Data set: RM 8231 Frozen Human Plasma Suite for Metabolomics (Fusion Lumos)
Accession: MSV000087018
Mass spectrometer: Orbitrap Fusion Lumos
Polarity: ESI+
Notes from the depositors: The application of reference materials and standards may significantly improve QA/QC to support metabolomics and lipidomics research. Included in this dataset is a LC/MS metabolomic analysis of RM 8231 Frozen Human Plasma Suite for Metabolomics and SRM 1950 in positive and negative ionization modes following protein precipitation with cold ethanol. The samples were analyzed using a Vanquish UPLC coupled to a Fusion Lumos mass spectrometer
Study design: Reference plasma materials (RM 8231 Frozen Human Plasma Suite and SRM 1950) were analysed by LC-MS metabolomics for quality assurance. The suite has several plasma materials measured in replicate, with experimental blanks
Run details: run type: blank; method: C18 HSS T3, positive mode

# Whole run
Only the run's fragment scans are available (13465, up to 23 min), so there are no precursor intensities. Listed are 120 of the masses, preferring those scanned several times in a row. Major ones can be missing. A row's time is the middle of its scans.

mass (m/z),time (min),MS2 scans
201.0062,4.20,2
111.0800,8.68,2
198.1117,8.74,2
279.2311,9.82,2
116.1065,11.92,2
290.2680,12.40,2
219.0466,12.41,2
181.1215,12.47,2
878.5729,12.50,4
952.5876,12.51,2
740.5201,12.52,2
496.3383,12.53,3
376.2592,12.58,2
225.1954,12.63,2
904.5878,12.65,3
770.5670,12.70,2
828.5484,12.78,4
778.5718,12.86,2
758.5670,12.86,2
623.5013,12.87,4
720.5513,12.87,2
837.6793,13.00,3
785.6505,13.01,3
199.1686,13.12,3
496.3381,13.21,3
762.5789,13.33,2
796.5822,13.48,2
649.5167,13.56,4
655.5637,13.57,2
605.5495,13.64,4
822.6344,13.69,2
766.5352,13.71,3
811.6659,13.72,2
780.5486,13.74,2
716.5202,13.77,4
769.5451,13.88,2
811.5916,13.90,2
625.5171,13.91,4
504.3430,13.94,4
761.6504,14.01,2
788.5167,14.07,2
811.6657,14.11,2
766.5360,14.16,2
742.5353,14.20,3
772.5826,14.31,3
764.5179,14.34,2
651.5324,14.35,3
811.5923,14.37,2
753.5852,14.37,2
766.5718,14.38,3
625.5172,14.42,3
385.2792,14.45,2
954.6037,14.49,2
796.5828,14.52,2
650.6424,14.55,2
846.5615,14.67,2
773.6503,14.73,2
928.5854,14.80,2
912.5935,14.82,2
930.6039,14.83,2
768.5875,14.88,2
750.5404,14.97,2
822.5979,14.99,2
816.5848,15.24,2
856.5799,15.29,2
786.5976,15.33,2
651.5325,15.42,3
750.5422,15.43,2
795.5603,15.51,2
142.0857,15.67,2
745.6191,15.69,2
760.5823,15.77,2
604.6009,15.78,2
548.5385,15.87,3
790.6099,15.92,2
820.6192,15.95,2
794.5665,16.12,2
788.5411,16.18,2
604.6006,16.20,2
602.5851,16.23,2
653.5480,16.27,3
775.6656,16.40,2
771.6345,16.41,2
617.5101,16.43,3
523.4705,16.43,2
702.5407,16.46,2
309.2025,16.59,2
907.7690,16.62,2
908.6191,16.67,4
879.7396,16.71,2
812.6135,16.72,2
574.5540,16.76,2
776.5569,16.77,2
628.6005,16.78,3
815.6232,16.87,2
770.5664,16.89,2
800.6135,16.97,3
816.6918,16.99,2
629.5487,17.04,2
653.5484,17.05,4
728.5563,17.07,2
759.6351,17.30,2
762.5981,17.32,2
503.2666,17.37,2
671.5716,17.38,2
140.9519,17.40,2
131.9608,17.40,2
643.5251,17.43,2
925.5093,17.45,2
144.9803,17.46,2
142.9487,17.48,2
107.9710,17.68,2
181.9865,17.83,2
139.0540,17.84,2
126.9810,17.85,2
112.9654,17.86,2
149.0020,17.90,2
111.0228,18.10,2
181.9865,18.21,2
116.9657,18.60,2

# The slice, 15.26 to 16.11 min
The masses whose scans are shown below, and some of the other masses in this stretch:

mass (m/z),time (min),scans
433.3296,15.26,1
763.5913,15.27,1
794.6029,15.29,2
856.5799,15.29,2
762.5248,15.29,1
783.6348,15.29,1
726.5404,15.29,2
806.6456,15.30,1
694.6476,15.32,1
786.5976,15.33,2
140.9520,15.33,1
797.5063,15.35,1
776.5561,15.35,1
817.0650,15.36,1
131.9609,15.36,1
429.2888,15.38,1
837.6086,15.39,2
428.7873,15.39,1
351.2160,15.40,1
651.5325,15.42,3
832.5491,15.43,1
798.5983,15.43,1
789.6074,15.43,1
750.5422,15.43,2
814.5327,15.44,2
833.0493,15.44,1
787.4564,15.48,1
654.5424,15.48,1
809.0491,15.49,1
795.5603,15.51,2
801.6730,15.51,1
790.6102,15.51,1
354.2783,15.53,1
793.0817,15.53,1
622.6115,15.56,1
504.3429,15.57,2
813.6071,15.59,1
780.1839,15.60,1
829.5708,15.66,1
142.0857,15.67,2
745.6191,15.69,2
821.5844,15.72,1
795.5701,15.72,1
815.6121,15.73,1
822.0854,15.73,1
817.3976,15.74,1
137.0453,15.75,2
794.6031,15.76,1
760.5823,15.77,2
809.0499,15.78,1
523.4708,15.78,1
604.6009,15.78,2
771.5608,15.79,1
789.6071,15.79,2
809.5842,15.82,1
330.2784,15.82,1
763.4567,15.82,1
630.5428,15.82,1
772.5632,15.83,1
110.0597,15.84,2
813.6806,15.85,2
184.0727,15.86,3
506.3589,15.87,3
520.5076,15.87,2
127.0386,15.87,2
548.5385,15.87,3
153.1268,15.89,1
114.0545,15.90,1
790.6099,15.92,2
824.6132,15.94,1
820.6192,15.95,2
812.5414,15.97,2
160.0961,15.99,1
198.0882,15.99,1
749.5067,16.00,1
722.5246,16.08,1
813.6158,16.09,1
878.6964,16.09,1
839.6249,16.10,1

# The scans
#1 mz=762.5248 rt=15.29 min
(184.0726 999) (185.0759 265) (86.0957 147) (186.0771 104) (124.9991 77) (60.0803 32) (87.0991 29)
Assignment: C40H77NO10P+; most likely C40H76NO10P as [M+H]+. No structure assigned. Estimated probability 0.99. Likely class: Glycerophospholipids.
Peak formulas, by exact mass:
m/z 86.0957 C5H12N+
m/z 124.9991 C2H6O4P+
m/z 184.0726 C5H15NO4P+

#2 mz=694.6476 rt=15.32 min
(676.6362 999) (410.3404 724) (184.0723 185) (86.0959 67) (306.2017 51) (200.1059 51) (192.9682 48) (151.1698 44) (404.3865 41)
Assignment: Best ion formula, uncertain: C47H84NO2+. Estimated probability 0.79.
Peak formulas, by exact mass:
m/z 200.1059 C13H14NO+
m/z 404.3865 C27H50NO+
m/z 676.6362 C47H82NO+ (H2O lost)

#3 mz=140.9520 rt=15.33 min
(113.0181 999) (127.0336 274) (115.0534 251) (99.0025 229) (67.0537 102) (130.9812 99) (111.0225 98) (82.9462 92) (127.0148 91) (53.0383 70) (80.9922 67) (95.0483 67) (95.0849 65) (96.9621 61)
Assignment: Unassigned.

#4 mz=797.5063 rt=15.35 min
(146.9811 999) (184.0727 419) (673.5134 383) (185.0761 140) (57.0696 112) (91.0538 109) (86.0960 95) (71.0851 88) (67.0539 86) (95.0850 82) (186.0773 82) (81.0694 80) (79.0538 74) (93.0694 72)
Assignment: Low-mass fragments fit 95.0850 C7H11+, 93.0694 C7H9+, 91.0538 C7H7+, 86.0960 C5H12N+, 81.0694 C6H9+, 79.0538 C6H7+, 71.0851 C5H11+, 67.0539 C5H7+, 57.0696 C4H9+.

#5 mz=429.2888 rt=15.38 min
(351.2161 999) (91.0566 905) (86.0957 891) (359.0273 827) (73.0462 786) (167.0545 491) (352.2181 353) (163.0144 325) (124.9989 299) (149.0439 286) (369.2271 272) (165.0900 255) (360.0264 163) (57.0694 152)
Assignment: Low-mass fragments fit 165.0900 C10H13O2+, 149.0439 C5H9O5+, 86.0957 C5H12N+, 57.0694 C4H9+.

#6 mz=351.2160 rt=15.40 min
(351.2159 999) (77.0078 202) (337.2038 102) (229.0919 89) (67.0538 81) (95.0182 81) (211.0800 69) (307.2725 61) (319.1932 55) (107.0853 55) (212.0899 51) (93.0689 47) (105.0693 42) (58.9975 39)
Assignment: Low-mass fragments fit 105.0693 C8H9+, 93.0689 C7H9+, 67.0538 C5H7+.

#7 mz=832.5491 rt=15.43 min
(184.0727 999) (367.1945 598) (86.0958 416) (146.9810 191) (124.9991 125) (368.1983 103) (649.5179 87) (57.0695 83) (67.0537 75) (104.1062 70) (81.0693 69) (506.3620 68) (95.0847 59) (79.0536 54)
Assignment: Low-mass fragments fit 104.1062 C5H14NO+, 95.0847 C7H11+, 86.0958 C5H12N+, 81.0693 C6H9+, 79.0536 C6H7+, 67.0537 C5H7+, 57.0695 C4H9+.

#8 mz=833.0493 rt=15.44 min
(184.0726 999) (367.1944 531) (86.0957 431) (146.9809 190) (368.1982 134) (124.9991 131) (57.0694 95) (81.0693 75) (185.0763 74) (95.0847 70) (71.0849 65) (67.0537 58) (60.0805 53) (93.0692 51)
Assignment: Low-mass fragments fit 95.0847 C7H11+, 93.0692 C7H9+, 86.0957 C5H12N+, 81.0693 C6H9+, 71.0849 C5H11+, 67.0537 C5H7+, 60.0805 C3H10N+, 57.0694 C4H9+.

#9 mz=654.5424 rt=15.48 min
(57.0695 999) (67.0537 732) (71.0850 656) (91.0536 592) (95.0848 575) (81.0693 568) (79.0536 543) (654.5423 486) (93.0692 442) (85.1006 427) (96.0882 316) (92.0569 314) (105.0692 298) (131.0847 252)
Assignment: Low-mass fragments fit 131.0847 C10H11+, 105.0692 C8H9+, 95.0848 C7H11+, 93.0692 C7H9+, 91.0536 C7H7+, 85.1006 C6H13+, 81.0693 C6H9+, 79.0536 C6H7+, 71.0850 C5H11+, 67.0537 C5H7+, 57.0695 C4H9+. Candidate ion formulas, none certain: C42H72NO4+, score 0.27.

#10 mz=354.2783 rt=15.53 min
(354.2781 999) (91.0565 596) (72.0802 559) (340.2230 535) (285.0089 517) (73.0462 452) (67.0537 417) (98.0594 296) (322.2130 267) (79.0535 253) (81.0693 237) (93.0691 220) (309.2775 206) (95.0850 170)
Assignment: Low-mass fragments fit 98.0594 C5H8NO+, 95.0850 C7H11+, 93.0691 C7H9+, 81.0693 C6H9+, 79.0535 C6H7+, 72.0802 C4H10N+, 67.0537 C5H7+.

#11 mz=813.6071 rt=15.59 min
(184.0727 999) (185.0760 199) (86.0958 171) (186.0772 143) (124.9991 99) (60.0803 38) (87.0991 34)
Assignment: The ion is C43H87N2NaO8P+. This ion alone may not settle the call. Estimated probability 0.93.
Peak formulas, by exact mass:
m/z 86.0958 C5H12N+

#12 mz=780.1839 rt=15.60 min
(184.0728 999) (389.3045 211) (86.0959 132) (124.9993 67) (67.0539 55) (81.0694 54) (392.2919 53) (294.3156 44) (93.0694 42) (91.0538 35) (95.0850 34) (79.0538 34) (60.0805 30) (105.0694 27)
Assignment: Low-mass fragments fit 86.0959 C5H12N+, 81.0694 C6H9+, 67.0539 C5H7+.

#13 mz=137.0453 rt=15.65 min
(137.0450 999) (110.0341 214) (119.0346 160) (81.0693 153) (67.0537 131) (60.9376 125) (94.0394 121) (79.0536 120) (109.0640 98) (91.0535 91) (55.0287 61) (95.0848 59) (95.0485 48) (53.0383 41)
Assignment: C5H5N4O+; most likely C5H4N4O as [M+H]+. No structure assigned.

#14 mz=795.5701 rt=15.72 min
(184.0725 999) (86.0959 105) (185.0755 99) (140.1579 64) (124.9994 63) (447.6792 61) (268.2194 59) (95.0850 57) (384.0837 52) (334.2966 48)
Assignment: Best ion formula, uncertain: C45H81NO8P+.

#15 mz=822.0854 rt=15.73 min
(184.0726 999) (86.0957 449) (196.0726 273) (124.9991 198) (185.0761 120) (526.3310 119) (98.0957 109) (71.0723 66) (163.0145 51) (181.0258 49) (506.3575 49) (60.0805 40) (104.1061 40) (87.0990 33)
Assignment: Low-mass fragments fit 98.0957 C6H12N+, 86.0957 C5H12N+.

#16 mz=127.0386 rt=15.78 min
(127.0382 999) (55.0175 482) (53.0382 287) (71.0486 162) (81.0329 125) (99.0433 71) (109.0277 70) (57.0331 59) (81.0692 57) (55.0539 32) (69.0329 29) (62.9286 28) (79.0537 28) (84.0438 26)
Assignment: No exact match. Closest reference: 4-Hydroxy-2,5-Dimethylfuran-3(2h)-One, CC1=C(O)C(=O)C(C)O1 ([M+H]+ 129.0546), shifted by -2.0157 (-H2). That gives C6H6O3 ([M+H]+). The link is tentative.
Peak formulas, by exact mass:
m/z 53.0382 C4H5+ (C2H2O3 lost)
m/z 55.0175 C3H3O+ (C3H4O2 lost)
m/z 55.0539 C4H7+ (C2O3 lost)
m/z 57.0331 C3H5O+ (C3H2O2 lost)
m/z 69.0329 C4H5O+ (C2H2O2 lost)
m/z 71.0486 C4H7O+ (C2O2 lost)
m/z 81.0329 C5H5O+ (CH2O2 lost)
m/z 99.0433 C5H7O2+ (CO lost)
m/z 109.0277 C6H5O2+ (H2O lost)
m/z 127.0382 precursor

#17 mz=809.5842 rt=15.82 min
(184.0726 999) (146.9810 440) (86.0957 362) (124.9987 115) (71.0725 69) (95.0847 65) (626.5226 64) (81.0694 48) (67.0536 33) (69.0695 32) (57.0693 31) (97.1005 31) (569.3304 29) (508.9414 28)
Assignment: Best ion formula, uncertain: C44H84NNaO8P+. What was isolated is the M+1 isotope of that ion. Estimated probability 0.63.

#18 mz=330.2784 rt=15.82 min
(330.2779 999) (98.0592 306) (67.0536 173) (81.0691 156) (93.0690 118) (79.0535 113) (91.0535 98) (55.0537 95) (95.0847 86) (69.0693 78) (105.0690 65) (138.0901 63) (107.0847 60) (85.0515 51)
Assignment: The ion is C22H36NO+. Estimated probability 0.96.
Peak formulas, by exact mass:
m/z 55.0537 C4H7+
m/z 67.0536 C5H7+
m/z 69.0693 C5H9+
m/z 79.0535 C6H7+
m/z 81.0691 C6H9+
m/z 91.0535 C7H7+
m/z 93.0690 C7H9+
m/z 95.0847 C7H11+
m/z 98.0592 C5H8NO+
m/z 105.0690 C8H9+
m/z 107.0847 C8H11+
m/z 138.0901 C8H12NO+
m/z 330.2779 precursor

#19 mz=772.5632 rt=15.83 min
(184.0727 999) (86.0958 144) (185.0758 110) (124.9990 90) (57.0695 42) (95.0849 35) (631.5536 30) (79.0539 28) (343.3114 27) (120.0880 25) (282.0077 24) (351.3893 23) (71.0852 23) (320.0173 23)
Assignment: A weak lead: PC 34:4, C42H76NO8P, [M+NH4]+. What was isolated is the M+1 isotope of that ion. Estimated probability 0.64.

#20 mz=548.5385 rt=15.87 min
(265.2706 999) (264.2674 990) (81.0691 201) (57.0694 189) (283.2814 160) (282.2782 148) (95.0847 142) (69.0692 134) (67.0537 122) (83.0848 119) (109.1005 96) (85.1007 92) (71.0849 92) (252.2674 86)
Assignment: Lipid: Cer 18:1;O2/18:0 (C36H71NO3, [M+H-H2O]+). Double-bond positions are not determined.
Peak formulas, by exact mass:
m/z 57.0694 C4H9+
m/z 67.0537 C5H7+
m/z 69.0692 C5H9+
m/z 71.0849 C5H11+
m/z 81.0691 C6H9+
m/z 83.0848 C6H11+
m/z 85.1007 C6H13+
m/z 95.0847 C7H11+
m/z 109.1005 C8H13+
m/z 252.2674 C17H34N+
m/z 264.2674 C18H34N+
m/z 282.2782 C18H36NO+

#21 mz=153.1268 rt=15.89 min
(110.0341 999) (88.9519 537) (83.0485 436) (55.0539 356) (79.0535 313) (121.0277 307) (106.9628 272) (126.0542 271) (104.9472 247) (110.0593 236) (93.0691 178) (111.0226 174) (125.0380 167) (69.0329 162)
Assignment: The ion is C10H17O+.

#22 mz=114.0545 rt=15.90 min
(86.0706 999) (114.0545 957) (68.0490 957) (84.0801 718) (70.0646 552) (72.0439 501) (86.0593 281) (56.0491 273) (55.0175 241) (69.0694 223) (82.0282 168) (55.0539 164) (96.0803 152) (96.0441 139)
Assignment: C5H8NO2+; most likely C5H7NO2 as [M+H]+. No structure assigned. Estimated probability 0.86.
Peak formulas, by exact mass:
m/z 55.0175 C3H3O+ (C2H5NO lost)
m/z 55.0539 C4H7+ (CHNO2 lost)
m/z 56.0491 C3H6N+ (C2H2O2 lost)
m/z 68.0490 C4H6N+ (CH2O2 lost)
m/z 70.0646 C4H8N+ (CO2 lost)
m/z 72.0439 C3H6NO+ (C2H2O lost)
m/z 82.0282 C4H4NO+ (CH4O lost)
m/z 86.0593 C4H8NO+ (CO lost)
m/z 96.0441 C5H6NO+ (H2O lost)
m/z 114.0545 precursor

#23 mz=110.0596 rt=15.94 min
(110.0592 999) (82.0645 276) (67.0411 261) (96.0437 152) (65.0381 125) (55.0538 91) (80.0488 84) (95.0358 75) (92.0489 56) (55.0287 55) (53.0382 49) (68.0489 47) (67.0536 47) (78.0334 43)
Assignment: The ion is C6H8NO+. Estimated probability 1.00.
Peak formulas, by exact mass:
m/z 53.0382 C4H5+ (C2H3NO lost)
m/z 55.0538 C4H7+ (C2HNO lost)
m/z 65.0381 C5H5+ (CH3NO lost)
m/z 67.0536 C5H7+ (HNCO lost)
m/z 68.0489 C4H6N+ (C2H2O lost)
m/z 78.0334 C5H4N+ (CH4O lost)
m/z 80.0488 C5H6N+ (CH2O lost)
m/z 82.0645 C5H8N+ (CO lost)
m/z 92.0489 C6H6N+ (H2O lost)
m/z 95.0358 C5H5NO+•
m/z 96.0437 C5H6NO+ (CH2 lost)
m/z 110.0592 precursor

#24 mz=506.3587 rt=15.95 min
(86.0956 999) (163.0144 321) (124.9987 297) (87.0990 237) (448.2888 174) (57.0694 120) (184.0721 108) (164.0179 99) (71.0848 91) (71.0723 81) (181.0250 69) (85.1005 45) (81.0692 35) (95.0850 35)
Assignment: The ion is C26H53NO6P+. Estimated probability 0.97. Likely class: Glycerophospholipids.
Peak formulas, by exact mass:
m/z 57.0694 C4H9+
m/z 71.0848 C5H11+
m/z 85.1005 C6H13+
m/z 86.0956 C5H12N+
m/z 124.9987 C2H6O4P+
m/z 163.0144 C5H8O4P+
m/z 181.0250 C5H10O5P+
m/z 184.0721 C5H15NO4P+

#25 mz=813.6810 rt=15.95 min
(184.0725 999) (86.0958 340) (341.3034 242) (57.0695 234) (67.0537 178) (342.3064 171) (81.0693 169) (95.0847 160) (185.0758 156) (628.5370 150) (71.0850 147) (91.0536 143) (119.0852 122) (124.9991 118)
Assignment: sphingomyelin; SM 42:2;O2; C47H93N2O6P; [M+H]+. Sum composition; the individual chains are not resolved.
Peak formulas, by exact mass:
m/z 57.0695 C4H9+
m/z 67.0537 C5H7+
m/z 71.0850 C5H11+
m/z 81.0693 C6H9+
m/z 86.0958 C5H12N+
m/z 91.0536 C7H7+
m/z 95.0847 C7H11+
m/z 119.0852 C9H11+
m/z 124.9991 C2H6O4P+
m/z 184.0725 C5H15NO4P+
m/z 341.3034 C21H41O3+
m/z 628.5370 C37H75NO4P+

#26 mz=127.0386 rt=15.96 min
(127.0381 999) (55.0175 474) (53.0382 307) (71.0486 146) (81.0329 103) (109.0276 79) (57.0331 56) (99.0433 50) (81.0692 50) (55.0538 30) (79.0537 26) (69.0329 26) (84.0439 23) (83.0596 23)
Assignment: The ion is C6H7O3+. Estimated probability 0.99.
Peak formulas, by exact mass:
m/z 53.0382 C4H5+ (C2H2O3 lost)
m/z 55.0175 C3H3O+ (C3H4O2 lost)
m/z 55.0538 C4H7+ (C2O3 lost)
m/z 57.0331 C3H5O+ (C3H2O2 lost)
m/z 69.0329 C4H5O+ (C2H2O2 lost)
m/z 71.0486 C4H7O+ (C2O2 lost)
m/z 81.0329 C5H5O+ (CH2O2 lost)
m/z 99.0433 C5H7O2+ (CO lost)
m/z 109.0276 C6H5O2+ (H2O lost)
m/z 127.0381 precursor

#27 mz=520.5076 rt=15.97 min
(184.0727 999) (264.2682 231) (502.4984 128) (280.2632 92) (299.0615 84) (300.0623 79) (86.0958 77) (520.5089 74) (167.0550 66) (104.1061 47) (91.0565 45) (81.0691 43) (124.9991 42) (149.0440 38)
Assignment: Low-mass fragments fit 167.0550 C6H7N4O2+, 86.0958 C5H12N+.

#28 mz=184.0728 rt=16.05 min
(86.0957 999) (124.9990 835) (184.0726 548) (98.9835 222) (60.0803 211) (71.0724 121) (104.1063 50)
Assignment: The ion is C5H15NO4P+. May be an in-source fragment. Estimated probability 1.00.
Peak formulas, by exact mass:
m/z 60.0803 C3H10N+
m/z 86.0957 C5H12N+ (H3PO4 lost)
m/z 98.9835 H4O4P+ (C5H11N lost)
m/z 104.1063 C5H14NO+ (HPO3 lost)
m/z 124.9990 C2H6O4P+ (C3H9N lost)
m/z 184.0726 precursor

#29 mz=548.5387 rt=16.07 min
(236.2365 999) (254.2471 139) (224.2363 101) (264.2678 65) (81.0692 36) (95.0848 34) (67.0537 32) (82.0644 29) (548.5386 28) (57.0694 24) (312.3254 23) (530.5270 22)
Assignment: Lipid Cer 36:1;O2 (C36H71NO3, [M+H-H2O]+); chains and positions are not fixed. Estimated probability 0.95.
Peak formulas, by exact mass:
m/z 224.2363 C15H30N+
m/z 236.2365 C16H30N+
m/z 548.5386 precursor

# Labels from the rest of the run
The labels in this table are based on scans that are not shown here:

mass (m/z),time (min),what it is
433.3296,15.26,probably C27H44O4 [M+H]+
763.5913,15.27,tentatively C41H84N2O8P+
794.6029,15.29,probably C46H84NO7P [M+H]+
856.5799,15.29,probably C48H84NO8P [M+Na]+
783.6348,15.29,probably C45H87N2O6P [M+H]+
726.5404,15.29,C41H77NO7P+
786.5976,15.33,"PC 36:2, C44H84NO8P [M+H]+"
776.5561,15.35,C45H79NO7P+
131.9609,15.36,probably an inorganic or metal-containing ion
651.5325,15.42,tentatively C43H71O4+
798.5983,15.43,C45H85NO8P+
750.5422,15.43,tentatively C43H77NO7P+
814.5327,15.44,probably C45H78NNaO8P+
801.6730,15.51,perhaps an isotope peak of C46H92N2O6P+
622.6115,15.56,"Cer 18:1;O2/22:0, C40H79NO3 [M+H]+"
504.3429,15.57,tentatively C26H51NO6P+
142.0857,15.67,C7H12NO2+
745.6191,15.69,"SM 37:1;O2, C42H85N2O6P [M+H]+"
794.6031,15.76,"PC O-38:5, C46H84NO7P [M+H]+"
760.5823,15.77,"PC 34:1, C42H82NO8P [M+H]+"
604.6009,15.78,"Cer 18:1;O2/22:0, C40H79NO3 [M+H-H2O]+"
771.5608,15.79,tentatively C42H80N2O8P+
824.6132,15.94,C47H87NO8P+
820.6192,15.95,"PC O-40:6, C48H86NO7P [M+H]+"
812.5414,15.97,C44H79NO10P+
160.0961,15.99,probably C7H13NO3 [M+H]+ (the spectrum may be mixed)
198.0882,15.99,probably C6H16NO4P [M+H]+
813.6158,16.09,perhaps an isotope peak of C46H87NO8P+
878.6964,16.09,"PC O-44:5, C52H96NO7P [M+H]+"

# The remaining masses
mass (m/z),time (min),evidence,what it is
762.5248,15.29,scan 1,probably C40H76NO10P [M+H]+
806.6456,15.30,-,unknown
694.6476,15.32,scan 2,tentatively C47H84NO2+
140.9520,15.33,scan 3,unknown
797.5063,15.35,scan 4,unknown
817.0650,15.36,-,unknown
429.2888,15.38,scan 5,unknown
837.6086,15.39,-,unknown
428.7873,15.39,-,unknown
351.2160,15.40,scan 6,unknown
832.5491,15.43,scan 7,unknown
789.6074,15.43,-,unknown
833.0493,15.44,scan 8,unknown
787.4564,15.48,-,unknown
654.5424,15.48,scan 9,unknown
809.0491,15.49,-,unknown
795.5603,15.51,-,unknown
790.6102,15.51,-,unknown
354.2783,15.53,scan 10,unknown
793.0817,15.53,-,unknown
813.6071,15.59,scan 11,probably C43H87N2NaO8P+
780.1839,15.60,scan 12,unknown
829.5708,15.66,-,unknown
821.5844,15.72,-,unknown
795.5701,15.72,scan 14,perhaps an isotope peak of C45H81NO8P+
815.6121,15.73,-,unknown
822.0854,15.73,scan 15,unknown
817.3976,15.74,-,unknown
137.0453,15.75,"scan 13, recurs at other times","probably C5H4N4O [M+H]+ (perhaps background, or a peak's tail)"
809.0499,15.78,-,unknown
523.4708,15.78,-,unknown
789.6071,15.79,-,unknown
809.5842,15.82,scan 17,perhaps an isotope peak of C44H84NNaO8P+
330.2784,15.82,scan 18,C22H36NO+
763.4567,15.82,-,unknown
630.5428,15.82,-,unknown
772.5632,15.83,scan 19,perhaps an isotope peak of C42H80N2O8P+
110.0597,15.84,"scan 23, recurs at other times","C6H8NO+ (perhaps background, or a peak's tail)"
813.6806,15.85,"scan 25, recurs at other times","SM 42:2;O2, C47H93N2O6P [M+H]+ (perhaps background, or a peak's tail)"
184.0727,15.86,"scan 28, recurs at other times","C5H15NO4P+ (perhaps background, or a peak's tail)"
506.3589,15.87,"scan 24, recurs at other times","C26H53NO6P+ (perhaps background, or a peak's tail)"
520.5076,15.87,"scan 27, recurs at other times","unknown (perhaps background, or a peak's tail)"
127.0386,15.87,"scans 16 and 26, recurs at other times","probably C6H6O3 [M+H]+ (perhaps background, or a peak's tail)"
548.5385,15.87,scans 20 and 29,"Cer 18:1;O2/18:0, C36H71NO3 [M+H-H2O]+"
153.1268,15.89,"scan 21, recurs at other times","probably C10H17O+ (perhaps background, or a peak's tail)"
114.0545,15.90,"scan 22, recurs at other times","probably C5H7NO2 [M+H]+ (perhaps background, or a peak's tail)"
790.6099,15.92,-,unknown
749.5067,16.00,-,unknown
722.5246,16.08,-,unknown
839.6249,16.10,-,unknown